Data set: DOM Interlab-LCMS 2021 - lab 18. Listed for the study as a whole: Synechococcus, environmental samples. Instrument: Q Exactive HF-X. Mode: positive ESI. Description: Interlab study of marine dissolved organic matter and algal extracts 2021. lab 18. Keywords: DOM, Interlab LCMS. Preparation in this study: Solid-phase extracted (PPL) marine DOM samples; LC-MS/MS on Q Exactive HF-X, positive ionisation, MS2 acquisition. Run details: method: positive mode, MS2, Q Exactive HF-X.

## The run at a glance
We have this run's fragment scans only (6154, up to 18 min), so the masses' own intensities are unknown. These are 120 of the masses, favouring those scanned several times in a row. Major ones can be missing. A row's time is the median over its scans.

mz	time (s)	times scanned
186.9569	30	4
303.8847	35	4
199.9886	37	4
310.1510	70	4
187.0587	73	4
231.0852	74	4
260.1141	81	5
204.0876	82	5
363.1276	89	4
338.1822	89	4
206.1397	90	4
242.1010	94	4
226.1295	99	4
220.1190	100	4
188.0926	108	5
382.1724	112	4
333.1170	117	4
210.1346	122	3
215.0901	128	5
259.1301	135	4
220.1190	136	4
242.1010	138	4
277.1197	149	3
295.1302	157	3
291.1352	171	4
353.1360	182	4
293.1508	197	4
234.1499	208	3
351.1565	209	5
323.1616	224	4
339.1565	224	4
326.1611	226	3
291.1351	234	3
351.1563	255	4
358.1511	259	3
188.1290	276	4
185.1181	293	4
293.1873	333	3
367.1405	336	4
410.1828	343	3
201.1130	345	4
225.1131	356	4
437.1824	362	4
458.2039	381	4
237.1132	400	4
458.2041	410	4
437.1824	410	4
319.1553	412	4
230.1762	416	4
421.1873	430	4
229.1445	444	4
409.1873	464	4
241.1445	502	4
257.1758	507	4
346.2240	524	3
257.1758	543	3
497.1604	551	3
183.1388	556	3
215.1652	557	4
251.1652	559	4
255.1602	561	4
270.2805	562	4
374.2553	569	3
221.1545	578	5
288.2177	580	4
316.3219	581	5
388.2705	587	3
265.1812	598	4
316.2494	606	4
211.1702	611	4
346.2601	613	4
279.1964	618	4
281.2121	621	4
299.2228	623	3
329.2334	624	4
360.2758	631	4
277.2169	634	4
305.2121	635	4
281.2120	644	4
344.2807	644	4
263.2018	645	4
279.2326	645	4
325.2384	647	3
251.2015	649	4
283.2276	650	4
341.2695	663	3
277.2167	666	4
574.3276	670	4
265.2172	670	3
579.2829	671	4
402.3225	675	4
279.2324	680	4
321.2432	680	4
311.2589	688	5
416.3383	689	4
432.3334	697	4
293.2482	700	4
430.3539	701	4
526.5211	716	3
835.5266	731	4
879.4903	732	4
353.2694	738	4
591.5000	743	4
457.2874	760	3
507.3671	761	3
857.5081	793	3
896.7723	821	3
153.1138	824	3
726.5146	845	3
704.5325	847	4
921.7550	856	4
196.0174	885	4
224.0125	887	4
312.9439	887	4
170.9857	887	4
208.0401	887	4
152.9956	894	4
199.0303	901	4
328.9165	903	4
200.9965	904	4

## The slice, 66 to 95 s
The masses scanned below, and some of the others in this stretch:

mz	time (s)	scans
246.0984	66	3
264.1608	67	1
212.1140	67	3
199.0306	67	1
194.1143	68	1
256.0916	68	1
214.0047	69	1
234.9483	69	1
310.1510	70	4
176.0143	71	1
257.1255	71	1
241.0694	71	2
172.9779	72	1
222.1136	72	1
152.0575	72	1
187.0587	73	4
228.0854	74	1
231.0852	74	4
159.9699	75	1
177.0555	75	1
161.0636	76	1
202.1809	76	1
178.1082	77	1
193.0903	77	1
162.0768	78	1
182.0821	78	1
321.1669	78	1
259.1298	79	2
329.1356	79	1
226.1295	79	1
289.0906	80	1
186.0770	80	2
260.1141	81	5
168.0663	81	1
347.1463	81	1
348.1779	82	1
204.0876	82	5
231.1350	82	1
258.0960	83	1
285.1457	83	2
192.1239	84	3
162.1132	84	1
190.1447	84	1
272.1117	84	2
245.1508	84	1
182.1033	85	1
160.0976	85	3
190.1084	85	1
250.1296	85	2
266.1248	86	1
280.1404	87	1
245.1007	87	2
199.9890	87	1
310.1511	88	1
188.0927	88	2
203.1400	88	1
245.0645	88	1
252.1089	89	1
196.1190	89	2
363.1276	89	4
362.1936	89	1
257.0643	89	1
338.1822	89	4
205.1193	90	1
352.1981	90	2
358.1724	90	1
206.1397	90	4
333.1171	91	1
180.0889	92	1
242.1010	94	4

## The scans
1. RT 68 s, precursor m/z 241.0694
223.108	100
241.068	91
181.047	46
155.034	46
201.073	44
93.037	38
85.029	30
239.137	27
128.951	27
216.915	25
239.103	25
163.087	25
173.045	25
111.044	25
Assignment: Ion formula C9H14NaO6+; adduct and structure open. A better scan would help confirm this.

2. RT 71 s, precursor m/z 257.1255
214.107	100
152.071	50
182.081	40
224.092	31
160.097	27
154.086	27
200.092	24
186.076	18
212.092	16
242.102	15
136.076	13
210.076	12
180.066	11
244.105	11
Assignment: Formula candidates: C10H17N4O4+, score 0.52. The first would be C10H16N4O4 as [M+H]+. If C10H17N4O4+: fragments: 200.092 C9H14NO4+, 186.076 C8H12NO4+, 182.081 C9H12NO3+, 180.066 C9H10NO3+, 160.097 C7H14NO3+, 154.086 C8H12NO2+, 152.071 C8H10NO2+, 136.076 C8H10NO+.

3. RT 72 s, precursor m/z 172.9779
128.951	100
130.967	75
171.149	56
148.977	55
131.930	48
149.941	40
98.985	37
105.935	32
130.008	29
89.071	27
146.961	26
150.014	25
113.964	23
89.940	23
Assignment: Reads as inorganic or metal-containing ion.

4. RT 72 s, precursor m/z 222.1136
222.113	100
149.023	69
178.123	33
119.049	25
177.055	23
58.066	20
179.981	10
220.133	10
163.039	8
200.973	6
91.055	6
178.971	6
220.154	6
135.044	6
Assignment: Ion formula C12H16NO3+; adduct and structure open.
Peak formulas, by exact mass: 222.113 precursor; 178.123 C11H16NO+ loss of CO2; 177.055 C10H9O3+ loss of C2H7N; 163.039 C9H7O3+ loss of C3H9N; 149.023 C8H5O3+ loss of C4H11N; 135.044 C8H7O2+ loss of C4H9NO; 119.049 C8H7O+ loss of C4H9NO2; 91.055 C7H7+ loss of C5H9NO3; 58.066 C3H8N+ loss of C9H8O3
Structure candidates for C12H16NO3 [M]+, most likely first: 10% C[N+](C)(C)CC(=O)c1ccc(C(=O)O)cc1 (in silico); 3% [2-(1,3-benzodioxol-5-yl)-2-oxoethyl]-trimethylazanium, C[N+](C)(C)CC(=O)c1ccc2c(c1)OCO2; 87% other

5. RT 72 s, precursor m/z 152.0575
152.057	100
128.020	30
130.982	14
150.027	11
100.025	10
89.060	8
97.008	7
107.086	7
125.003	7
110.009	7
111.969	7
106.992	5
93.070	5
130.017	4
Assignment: Ion formula probably C5H6N5O+.

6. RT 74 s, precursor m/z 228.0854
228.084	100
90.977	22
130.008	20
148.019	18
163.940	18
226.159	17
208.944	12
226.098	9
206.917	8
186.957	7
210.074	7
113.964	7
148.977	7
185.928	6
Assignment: Ion formula probably C8H15NNaO5+. Another ion of the same compound would help confirm this.

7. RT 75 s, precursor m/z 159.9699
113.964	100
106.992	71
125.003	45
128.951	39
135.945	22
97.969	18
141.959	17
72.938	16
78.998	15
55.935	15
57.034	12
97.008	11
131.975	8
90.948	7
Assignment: Reads as inorganic or metal-containing ion.

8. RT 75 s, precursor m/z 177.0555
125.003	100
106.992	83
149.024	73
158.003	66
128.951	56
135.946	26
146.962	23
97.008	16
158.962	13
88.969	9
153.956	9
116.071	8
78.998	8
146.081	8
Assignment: Ion formula probably C10H9O3+. May be an in-source fragment. Much of the strong signal is not assigned to this ion.

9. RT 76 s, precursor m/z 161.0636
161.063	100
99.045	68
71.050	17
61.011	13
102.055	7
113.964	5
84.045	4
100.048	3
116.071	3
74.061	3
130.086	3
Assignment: Ion formula probably C7H13O2S+.
Peak formulas, by exact mass: 161.063 precursor; 99.045 C5H7O2+ loss of C2H6S; 71.050 C4H7O+ loss of C3H6OS; 61.011 C2H5S+ loss of C5H8O2

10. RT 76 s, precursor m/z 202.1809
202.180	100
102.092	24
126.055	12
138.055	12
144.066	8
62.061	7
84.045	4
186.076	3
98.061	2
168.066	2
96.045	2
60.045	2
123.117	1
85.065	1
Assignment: [M+H]+ of C11H23NO2; a weak lead is 4-Hydroxy-1-(2-hydroxyethyl)-2,2,6,6-tetramethylpiperidine, CC1(C)CC(O)CC(C)(C)N1CCO or something close to it.
Peak formulas, by exact mass: 202.180 precursor; 123.117 C9H15+; 102.092 C5H12NO+ loss of C6H12O; 98.061 C5H8NO+; 85.065 C5H9O+ loss of C6H15NO; 84.045 C4H6NO+; 62.061 C2H8NO+ loss of C9H16O; 60.045 C2H6NO+ loss of C9H18O
Structure candidates for C11H23NO2 [M+H]+, most likely first: 30% 4-Hydroxy-1-(2-hydroxyethyl)-2,2,6,6-tetramethylpiperidine, CC1(C)CC(O)CC(C)(C)N1CCO; 5% 1-(2-hydroxyethyl)-2,2,5,5-tetramethylpiperidin-4-ol, CC1(C)CN(CCO)C(C)(C)CC1O; 4% 1-hydroxy-2,2,6-trimethyl-6-propylpiperidin-4-ol, CCCC1(C)CC(O)CC(C)(C)N1O; 61% other

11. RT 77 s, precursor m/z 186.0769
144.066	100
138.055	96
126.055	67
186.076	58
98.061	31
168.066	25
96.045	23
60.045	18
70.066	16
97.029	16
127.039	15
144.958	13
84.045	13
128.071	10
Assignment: Ion formula C8H12NO4+; adduct and structure open. Likely class: Organooxygen compounds. May be an in-source fragment.
Peak formulas, by exact mass: 186.076 precursor; 168.066 C8H10NO3+ loss of H2O; 144.066 C6H10NO3+ loss of C2H2O; 138.055 C7H8NO2+ loss of CH4O2; 128.071 C6H10NO2+ loss of C2H2O2; 127.039 C6H7O3+ loss of C2H5NO; 126.055 C6H8NO2+ loss of C2H4O2; 98.061 C5H8NO+ loss of C3H4O3; 97.029 C5H5O2+ loss of C3H7NO2; 96.045 C5H6NO+ loss of C3H6O3; 84.045 C4H6NO+ loss of C4H6O3; 70.066 C4H8N+ loss of C4H4O4; 60.045 C2H6NO+ loss of C6H6O3

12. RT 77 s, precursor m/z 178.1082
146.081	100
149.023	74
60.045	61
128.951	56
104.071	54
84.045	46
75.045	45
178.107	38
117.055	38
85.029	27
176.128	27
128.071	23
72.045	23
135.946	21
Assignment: Ion C7H16NO4+, likely [M+H]+ of C7H15NO4; structure open. Likely class: Organooxygen compounds.
Peak formulas, by exact mass: 178.107 precursor; 146.081 C6H12NO3+ loss of CH4O; 128.071 C6H10NO2+; 117.055 C5H9O3+ loss of C2H7NO; 104.071 C4H10NO2+ loss of C3H6O2; 85.029 C4H5O2+; 84.045 C4H6NO+; 75.045 C3H7O2+ loss of C4H9NO2; 72.045 C3H6NO+ loss of C4H10O3; 60.045 C2H6NO+ loss of C5H10O3

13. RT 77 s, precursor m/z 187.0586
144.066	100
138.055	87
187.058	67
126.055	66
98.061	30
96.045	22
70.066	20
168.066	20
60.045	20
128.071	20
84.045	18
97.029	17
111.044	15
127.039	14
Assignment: Fragments with one fitting formula: 111.044 C6H7O2+, 96.045 C5H6NO+, 84.045 C4H6NO+. Possible markers: 84.045 (glutamate or glutamine fragment).

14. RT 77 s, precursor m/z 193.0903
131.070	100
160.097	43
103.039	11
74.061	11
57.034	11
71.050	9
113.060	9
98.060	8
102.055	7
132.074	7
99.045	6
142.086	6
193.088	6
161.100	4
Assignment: Ion C8H17O3S+, likely [M]+ of C8H17O3S; structure open.
Peak formulas, by exact mass: 193.088 precursor; 131.070 C6H11O3+ loss of C2H6S; 113.060 C6H9O2+; 103.039 C4H7O3+ loss of C4H10S; 99.045 C5H7O2+; 71.050 C4H7O+ loss of C4H10O2S; 57.034 C3H5O+ loss of C5H12O2S

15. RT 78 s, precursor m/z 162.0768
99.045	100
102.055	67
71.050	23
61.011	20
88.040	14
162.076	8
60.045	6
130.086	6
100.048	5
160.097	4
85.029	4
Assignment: Ion formula C6H12NO4+; adduct and structure open.
Peak formulas, by exact mass: 162.076 precursor; 102.055 C4H8NO2+ loss of C2H4O2; 99.045 C5H7O2+ loss of CH5NO2; 88.040 C3H6NO2+ loss of C3H6O2; 85.029 C4H5O2+ loss of C2H7NO2; 71.050 C4H7O+ loss of C2H5NO3; 60.045 C2H6NO+ loss of C4H6O3

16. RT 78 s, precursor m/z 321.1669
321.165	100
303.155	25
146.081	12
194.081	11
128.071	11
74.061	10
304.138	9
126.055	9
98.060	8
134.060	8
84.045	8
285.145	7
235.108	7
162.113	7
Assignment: Ion formula C13H25N2O7+; adduct and structure open.
Peak formulas, by exact mass: 321.165 precursor; 304.138 C13H22NO7+ loss of NH3; 303.155 C13H23N2O6+ loss of H2O; 285.145 C13H21N2O5+ loss of 2 H2O; 235.108 C12H15N2O3+; 194.081 C10H12NO3+; 162.113 C7H16NO3+ loss of C6H9NO4; 146.081 C6H12NO3+ loss of C7H13NO4; 134.060 C8H8NO+; 128.071 C6H10NO2+ loss of C7H15NO5; 126.055 C6H8NO2+ loss of C7H17NO5; 98.060 C5H8NO+; 84.045 C4H6NO+; 74.061 C3H8NO+

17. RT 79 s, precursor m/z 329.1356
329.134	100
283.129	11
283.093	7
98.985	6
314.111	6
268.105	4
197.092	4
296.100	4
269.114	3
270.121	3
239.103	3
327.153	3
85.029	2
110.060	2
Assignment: Ion formula C14H21N2O7+; adduct and structure open. Likely class: Carboxylic acids and derivatives. May be an in-source fragment.
Peak formulas, by exact mass: 329.134 precursor; 314.111 C13H18N2O7+•; 296.100 C13H16N2O6+•; 283.129 C13H19N2O5+ loss of CH2O2; 283.093 C12H15N2O6+ loss of C2H6O; 270.121 C12H18N2O5+•; 269.114 C12H17N2O5+ loss of C2H4O2; 268.105 C12H16N2O5+•; 239.103 C11H15N2O4+ loss of C3H6O3; 197.092 C9H13N2O3+ loss of C5H8O4; 110.060 C6H8NO+; 85.029 C4H5O2+

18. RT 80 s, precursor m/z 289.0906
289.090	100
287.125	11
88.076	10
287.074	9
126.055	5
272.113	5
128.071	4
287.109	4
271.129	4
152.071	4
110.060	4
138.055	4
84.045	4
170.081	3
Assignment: Fragments with one fitting formula: 110.060 C6H8NO+, 88.076 C4H10NO+, 84.045 C4H6NO+. Possible markers: 84.045 (glutamate or glutamine fragment).

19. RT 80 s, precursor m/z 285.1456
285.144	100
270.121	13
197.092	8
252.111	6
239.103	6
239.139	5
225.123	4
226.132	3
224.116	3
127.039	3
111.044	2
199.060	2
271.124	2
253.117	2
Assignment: Ion formula C13H21N2O5+; adduct and structure open. Likely class: Carboxylic acids and derivatives.
Peak formulas, by exact mass: 285.144 precursor; 270.121 C12H18N2O5+•; 253.117 C12H17N2O4+ loss of CH4O; 252.111 C12H16N2O4+•; 239.139 C12H19N2O3+ loss of CH2O2; 239.103 C11H15N2O4+ loss of C2H6O; 226.132 C11H18N2O3+•; 225.123 C11H17N2O3+ loss of C2H4O2; 224.116 C11H16N2O3+•; 199.060 C9H11O5+ loss of C4H10N2; 197.092 C9H13N2O3+ loss of C4H8O2; 127.039 C6H7O3+ loss of C7H14N2O2; 111.044 C6H7O2+ loss of C7H14N2O3

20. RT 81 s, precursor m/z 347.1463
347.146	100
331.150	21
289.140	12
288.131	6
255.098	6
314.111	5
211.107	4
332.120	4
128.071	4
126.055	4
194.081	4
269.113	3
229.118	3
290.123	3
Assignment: Ion C14H23N2O8+, likely [M+H]+ of C14H22N2O8; structure open.
Peak formulas, by exact mass: 347.146 precursor; 314.111 C13H18N2O7+•; 290.123 C12H20NO7+ loss of C2H3NO; 289.140 C12H21N2O6+ loss of C2H2O2; 288.131 C12H20N2O6+•; 269.113 C12H17N2O5+ loss of C2H6O3; 255.098 C11H15N2O5+ loss of C3H8O3; 229.118 C10H17N2O4+ loss of C4H6O4; 211.107 C10H15N2O3+ loss of C4H8O5; 194.081 C10H12NO3+ loss of C4H11NO5; 128.071 C6H10NO2+; 126.055 C6H8NO2+

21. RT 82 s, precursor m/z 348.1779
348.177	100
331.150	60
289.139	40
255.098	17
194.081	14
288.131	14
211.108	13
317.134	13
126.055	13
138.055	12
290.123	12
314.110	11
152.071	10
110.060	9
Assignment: Ion formula probably C14H26N3O7+.
Peak formulas, by exact mass: 348.177 precursor; 331.150 C14H23N2O7+ loss of NH3; 317.134 C13H21N2O7+ loss of CH5N; 290.123 C12H20NO7+ loss of C2H6N2; 289.139 C12H21N2O6+ loss of C2H5NO; 288.131 C12H20N2O6+•; 255.098 C11H15N2O5+; 211.108 C10H15N2O3+ loss of C4H11NO4; 152.071 C8H10NO2+ loss of C6H16N2O5; 138.055 C7H8NO2+; 126.055 C6H8NO2+; 110.060 C6H8NO+

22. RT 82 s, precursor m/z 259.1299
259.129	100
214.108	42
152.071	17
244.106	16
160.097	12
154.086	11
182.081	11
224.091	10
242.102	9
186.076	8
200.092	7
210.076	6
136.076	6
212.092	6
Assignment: Ion formula C11H19N2O5+; adduct and structure open.
Peak formulas, by exact mass: 259.129 precursor; 244.106 C10H16N2O5+•; 242.102 C11H16NO5+ loss of NH3; 224.091 C11H14NO4+ loss of H2O + NH3; 214.108 C10H16NO4+ loss of CH3NO; 212.092 C10H14NO4+ loss of CH5NO; 210.076 C10H12NO4+; 200.092 C9H14NO4+ loss of C2H5NO; 186.076 C8H12NO4+ loss of C3H7NO; 182.081 C9H12NO3+ loss of C2H7NO2; 160.097 C7H14NO3+ loss of C4H5NO2; 154.086 C8H12NO2+ loss of C3H7NO3; 152.071 C8H10NO2+ loss of C3H9NO3; 136.076 C8H10NO+ loss of C3H9NO4

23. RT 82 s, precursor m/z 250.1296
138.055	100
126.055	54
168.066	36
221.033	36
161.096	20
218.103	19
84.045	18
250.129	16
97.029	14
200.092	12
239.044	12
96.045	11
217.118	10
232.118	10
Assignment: Ion C10H20NO6+, likely [M+H]+ of C10H19NO6; structure open. Likely class: Organooxygen compounds.
Peak formulas, by exact mass: 250.129 precursor; 232.118 C10H18NO5+ loss of H2O; 218.103 C9H16NO5+ loss of CH4O; 200.092 C9H14NO4+; 168.066 C8H10NO3+; 138.055 C7H8NO2+; 126.055 C6H8NO2+; 97.029 C5H5O2+; 96.045 C5H6NO+; 84.045 C4H6NO+ loss of C6H14O5

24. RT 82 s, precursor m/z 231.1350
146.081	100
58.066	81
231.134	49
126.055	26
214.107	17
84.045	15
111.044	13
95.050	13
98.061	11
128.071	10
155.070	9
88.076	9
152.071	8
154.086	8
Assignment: Ion formula C10H19N2O4+; adduct and structure open.
Peak formulas, by exact mass: 231.134 precursor; 214.107 C10H16NO4+ loss of NH3; 155.070 C8H11O3+ loss of C2H8N2O; 154.086 C8H12NO2+ loss of C2H7NO2; 152.071 C8H10NO2+; 146.081 C6H12NO3+ loss of C4H7NO; 128.071 C6H10NO2+ loss of C4H9NO2; 126.055 C6H8NO2+ loss of C4H11NO2; 111.044 C6H7O2+ loss of C4H12N2O2; 98.061 C5H8NO+ loss of C5H11NO3; 95.050 C6H7O+ loss of C4H12N2O3; 88.076 C4H10NO+ loss of C6H9NO3; 84.045 C4H6NO+ loss of C6H13NO3; 58.066 C3H8N+ loss of C7H11NO4

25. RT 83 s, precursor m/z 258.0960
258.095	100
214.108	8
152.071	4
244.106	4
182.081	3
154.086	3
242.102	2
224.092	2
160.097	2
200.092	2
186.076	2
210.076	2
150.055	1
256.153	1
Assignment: Ion formula C9H17NNaO6+; adduct and structure open. Another ion of the same compound would help confirm this.
Peak formulas, by exact mass: 258.095 precursor; 200.092 C9H14NO4+; 186.076 C8H12NO4+; 182.081 C9H12NO3+; 160.097 C7H14NO3+ loss of C2H3NaO3; 154.086 C8H12NO2+; 152.071 C8H10NO2+; 150.055 C8H8NO2+

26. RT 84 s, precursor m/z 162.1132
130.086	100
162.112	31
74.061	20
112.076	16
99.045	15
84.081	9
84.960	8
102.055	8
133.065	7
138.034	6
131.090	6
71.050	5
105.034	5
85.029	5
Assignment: Ion formula C7H16NO3+; adduct and structure open.
Peak formulas, by exact mass: 162.112 precursor; 130.086 C6H12NO2+ loss of CH4O; 112.076 C6H10NO+; 102.055 C4H8NO2+ loss of C3H8O; 99.045 C5H7O2+; 85.029 C4H5O2+; 84.081 C5H10N+ loss of C2H6O3; 74.061 C3H8NO+ loss of C4H8O2; 71.050 C4H7O+ loss of C3H9NO2

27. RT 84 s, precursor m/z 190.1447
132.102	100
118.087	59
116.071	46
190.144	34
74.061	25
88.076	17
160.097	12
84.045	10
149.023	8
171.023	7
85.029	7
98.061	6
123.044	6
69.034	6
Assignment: Ion C9H20NO3+, likely [M+H]+ of C9H19NO3; structure open.
Peak formulas, by exact mass: 190.144 precursor; 160.097 C7H14NO3+ loss of C2H6; 132.102 C6H14NO2+ loss of C3H6O; 118.087 C5H12NO2+ loss of C4H8O; 116.071 C5H10NO2+ loss of C4H10O; 98.061 C5H8NO+; 88.076 C4H10NO+ loss of C5H10O2; 85.029 C4H5O2+; 84.045 C4H6NO+; 74.061 C3H8NO+ loss of C6H12O2; 69.034 C4H5O+

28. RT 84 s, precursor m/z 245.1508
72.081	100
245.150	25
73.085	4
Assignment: Ion formula C11H21N2O4+; adduct and structure open.
Peak formulas, by exact mass: 245.150 precursor; 72.081 C4H10N+ loss of C7H11NO4

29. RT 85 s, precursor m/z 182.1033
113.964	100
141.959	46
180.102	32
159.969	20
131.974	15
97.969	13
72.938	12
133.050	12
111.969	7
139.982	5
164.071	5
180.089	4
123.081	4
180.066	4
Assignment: Ion formula probably C6H16NO5+. Another ion of the same compound would help confirm this. Much of the strong signal is not assigned to this ion.

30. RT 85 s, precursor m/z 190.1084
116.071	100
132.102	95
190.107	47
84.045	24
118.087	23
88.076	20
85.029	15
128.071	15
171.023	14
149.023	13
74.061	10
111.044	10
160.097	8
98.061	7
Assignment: Ion formula C8H16NO4+; adduct and structure open.
Peak formulas, by exact mass: 190.107 precursor; 160.097 C7H14NO3+ loss of CH2O; 132.102 C6H14NO2+ loss of C2H2O2; 128.071 C6H10NO2+ loss of C2H6O2; 118.087 C5H12NO2+ loss of C3H4O2; 116.071 C5H10NO2+ loss of C3H6O2; 111.044 C6H7O2+; 98.061 C5H8NO+ loss of C3H8O3; 88.076 C4H10NO+ loss of C4H6O3; 85.029 C4H5O2+ loss of C4H11NO2; 84.045 C4H6NO+ loss of C4H10O3; 74.061 C3H8NO+ loss of C5H8O3

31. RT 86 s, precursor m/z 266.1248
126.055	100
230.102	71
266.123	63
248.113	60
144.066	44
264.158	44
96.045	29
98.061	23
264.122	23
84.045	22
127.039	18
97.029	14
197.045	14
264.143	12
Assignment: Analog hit: Muramic acid | CC(OC1C(N)C(O)OC(CO)C1O)C(=O)O | [M+H]+ | delta +14.0157 | +CH2. 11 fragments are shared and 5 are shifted. Formula C10H19NO7, [M+H]+. Treat the relationship as a lead only.
Peak formulas, by exact mass: 266.123 precursor; 248.113 C10H18NO6+ loss of H2O; 230.102 C10H16NO5+ loss of 2 H2O; 144.066 C6H10NO3+ loss of C4H10O4; 127.039 C6H7O3+; 126.055 C6H8NO2+; 98.061 C5H8NO+ loss of C5H12O6; 97.029 C5H5O2+; 96.045 C5H6NO+; 84.045 C4H6NO+ loss of C6H14O6

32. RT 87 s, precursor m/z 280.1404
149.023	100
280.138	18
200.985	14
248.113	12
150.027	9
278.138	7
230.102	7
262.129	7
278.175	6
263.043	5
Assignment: Ion formula probably C11H22NO7+. A better scan would help confirm this.
Peak formulas, by exact mass: 280.138 precursor; 262.129 C11H20NO6+ loss of H2O; 248.113 C10H18NO6+ loss of CH4O; 230.102 C10H16NO5+; 149.023 C8H5O3+

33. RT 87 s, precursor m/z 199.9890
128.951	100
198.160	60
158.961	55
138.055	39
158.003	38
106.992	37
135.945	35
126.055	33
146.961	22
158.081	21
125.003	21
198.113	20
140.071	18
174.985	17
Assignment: Reads as iron adduct ion (FeC5H8N2O3+). A better scan would help confirm this.

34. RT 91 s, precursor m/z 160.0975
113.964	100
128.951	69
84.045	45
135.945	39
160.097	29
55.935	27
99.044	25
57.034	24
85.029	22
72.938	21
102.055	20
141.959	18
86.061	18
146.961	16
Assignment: Ion formula C7H14NO3+; adduct and structure open. May be an in-source fragment. Much of the strong signal is not assigned to this ion.

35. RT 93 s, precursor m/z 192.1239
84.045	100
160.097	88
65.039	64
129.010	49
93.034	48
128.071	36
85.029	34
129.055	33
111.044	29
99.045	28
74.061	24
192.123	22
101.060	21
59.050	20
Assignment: Ion C8H18NO4+, likely [M+H]+ of C8H17NO4; structure open.
Peak formulas, by exact mass: 192.123 precursor; 160.097 C7H14NO3+ loss of CH4O; 129.055 C6H9O3+; 128.071 C6H10NO2+; 111.044 C6H7O2+; 101.060 C5H9O2+ loss of C3H9NO2; 99.045 C5H7O2+; 93.034 C6H5O+; 85.029 C4H5O2+; 84.045 C4H6NO+; 74.061 C3H8NO+ loss of C5H10O3; 65.039 C5H5+; 59.050 C3H7O+ loss of C5H11NO3
Structure candidates for C8H17NO4 [M+H]+, most likely first: 12% 5-amino-4,6-dimethoxy-2-methyloxan-3-ol, COC1OC(C)C(O)C(OC)C1N; 7% 4-amino-2-ethoxy-6-methyloxane-3,5-diol, CCOC1OC(C)C(O)C(N)C1O; 7% 2-methoxy-6-methyl-4-(methylamino)oxane-3,5-diol, CNC1C(O)C(C)OC(OC)C1O (in silico); 5% 5-amino-2,3-dimethoxy-6-methyloxan-4-ol, COC1OC(C)C(N)C(O)C1OC; 69% other

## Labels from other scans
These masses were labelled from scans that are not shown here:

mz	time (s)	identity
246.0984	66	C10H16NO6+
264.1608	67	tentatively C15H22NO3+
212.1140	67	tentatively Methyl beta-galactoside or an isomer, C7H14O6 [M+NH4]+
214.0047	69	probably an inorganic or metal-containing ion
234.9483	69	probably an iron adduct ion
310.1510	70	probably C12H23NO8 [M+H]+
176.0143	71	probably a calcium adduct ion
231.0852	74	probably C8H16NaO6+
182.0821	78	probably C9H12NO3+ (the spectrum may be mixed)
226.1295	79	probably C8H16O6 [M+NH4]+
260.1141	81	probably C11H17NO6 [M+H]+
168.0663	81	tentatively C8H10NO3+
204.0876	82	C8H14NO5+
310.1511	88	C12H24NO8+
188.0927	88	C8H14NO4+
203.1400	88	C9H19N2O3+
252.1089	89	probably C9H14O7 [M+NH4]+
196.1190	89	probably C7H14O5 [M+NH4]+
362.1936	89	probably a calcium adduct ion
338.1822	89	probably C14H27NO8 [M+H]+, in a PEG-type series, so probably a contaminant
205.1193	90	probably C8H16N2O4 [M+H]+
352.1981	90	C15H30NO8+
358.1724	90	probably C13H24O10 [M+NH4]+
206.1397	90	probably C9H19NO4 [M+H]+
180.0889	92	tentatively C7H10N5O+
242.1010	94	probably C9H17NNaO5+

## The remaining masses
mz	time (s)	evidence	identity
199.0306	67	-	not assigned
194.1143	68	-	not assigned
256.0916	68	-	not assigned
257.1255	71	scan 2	not assigned
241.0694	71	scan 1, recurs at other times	probably C9H14NaO6+ (perhaps background, or a peak's tail)
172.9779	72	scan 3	probably an inorganic or metal-containing ion
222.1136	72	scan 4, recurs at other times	C12H16NO3+ (perhaps background, or a peak's tail)
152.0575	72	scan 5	tentatively C5H6N5O+
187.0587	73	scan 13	not assigned
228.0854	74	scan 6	tentatively C8H15NNaO5+
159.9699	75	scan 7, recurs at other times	probably an inorganic or metal-containing ion (perhaps background, or a peak's tail)
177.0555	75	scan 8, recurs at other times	tentatively C10H9O3+ (the spectrum may be mixed) (perhaps background, or a peak's tail)
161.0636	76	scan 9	tentatively C7H13O2S+
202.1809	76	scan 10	tentatively 4-Hydroxy-1-(2-hydroxyethyl)-2,2,6,6-tetramethylpiperidine or an isomer, C11H23NO2 [M+H]+, usually a lab contaminant
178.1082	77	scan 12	probably C7H15NO4 [M+H]+
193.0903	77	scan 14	probably C8H17O3S [M]+
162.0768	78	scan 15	C6H12NO4+, in a PEG-type series, so probably a contaminant
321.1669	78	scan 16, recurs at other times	C13H25N2O7+ (perhaps background, or a peak's tail)
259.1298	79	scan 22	C11H19N2O5+
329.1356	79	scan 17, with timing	probably [M+H-H2O]+ of the molecule that gives 347.1463 (C14H22N2O8)
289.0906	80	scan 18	not assigned
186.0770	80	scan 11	C8H12NO4+
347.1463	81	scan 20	probably C14H22N2O8 [M+H]+
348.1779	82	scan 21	tentatively C14H26N3O7+
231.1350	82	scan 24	C10H19N2O4+
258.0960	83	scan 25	probably C9H17NNaO6+
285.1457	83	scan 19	C13H21N2O5+
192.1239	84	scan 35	probably C8H17NO4 [M+H]+
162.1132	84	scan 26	C7H16NO3+
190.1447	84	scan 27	probably C9H19NO3 [M+H]+
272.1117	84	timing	probably [M+Na]+ of the molecule that gives 250.1296 (C10H19NO6), in a PEG-type series, so probably a contaminant
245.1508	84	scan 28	C11H21N2O4+
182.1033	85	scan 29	tentatively C6H16NO5+ (the spectrum may be mixed)
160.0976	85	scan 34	probably C7H14NO3+ (the spectrum may be mixed)
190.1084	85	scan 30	C8H16NO4+
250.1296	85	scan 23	probably C10H19NO6 [M+H]+, in a PEG-type series, so probably a contaminant
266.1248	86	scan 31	probably C10H19NO7 [M+H]+
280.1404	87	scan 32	tentatively C11H22NO7+
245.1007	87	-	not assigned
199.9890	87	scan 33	probably an iron adduct ion
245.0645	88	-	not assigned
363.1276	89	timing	probably [M+Na]+ of the molecule that gives 358.1724 (C13H24O10)
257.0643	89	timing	probably [M+Na]+ of the molecule that gives 252.1089 (C9H14O7)
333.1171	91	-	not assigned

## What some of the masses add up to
- At 81 s, 2 masses probably come from one molecule, C14H22N2O8: 347.1463 [M+H]+ and 329.1356 [M+H-H2O]+.
- At 85 s, 2 masses probably come from one molecule, C10H19NO6, in a PEG-type series, so probably a contaminant: 250.1296 [M+H]+ and 272.1117 [M+Na]+.
- At 89 s, 2 masses probably come from one molecule, C9H14O7: 252.1089 [M+NH4]+ and 257.0643 [M+Na]+.
- At 90 s, 2 masses probably come from one molecule, C13H24O10: 358.1724 [M+NH4]+ and 363.1276 [M+Na]+.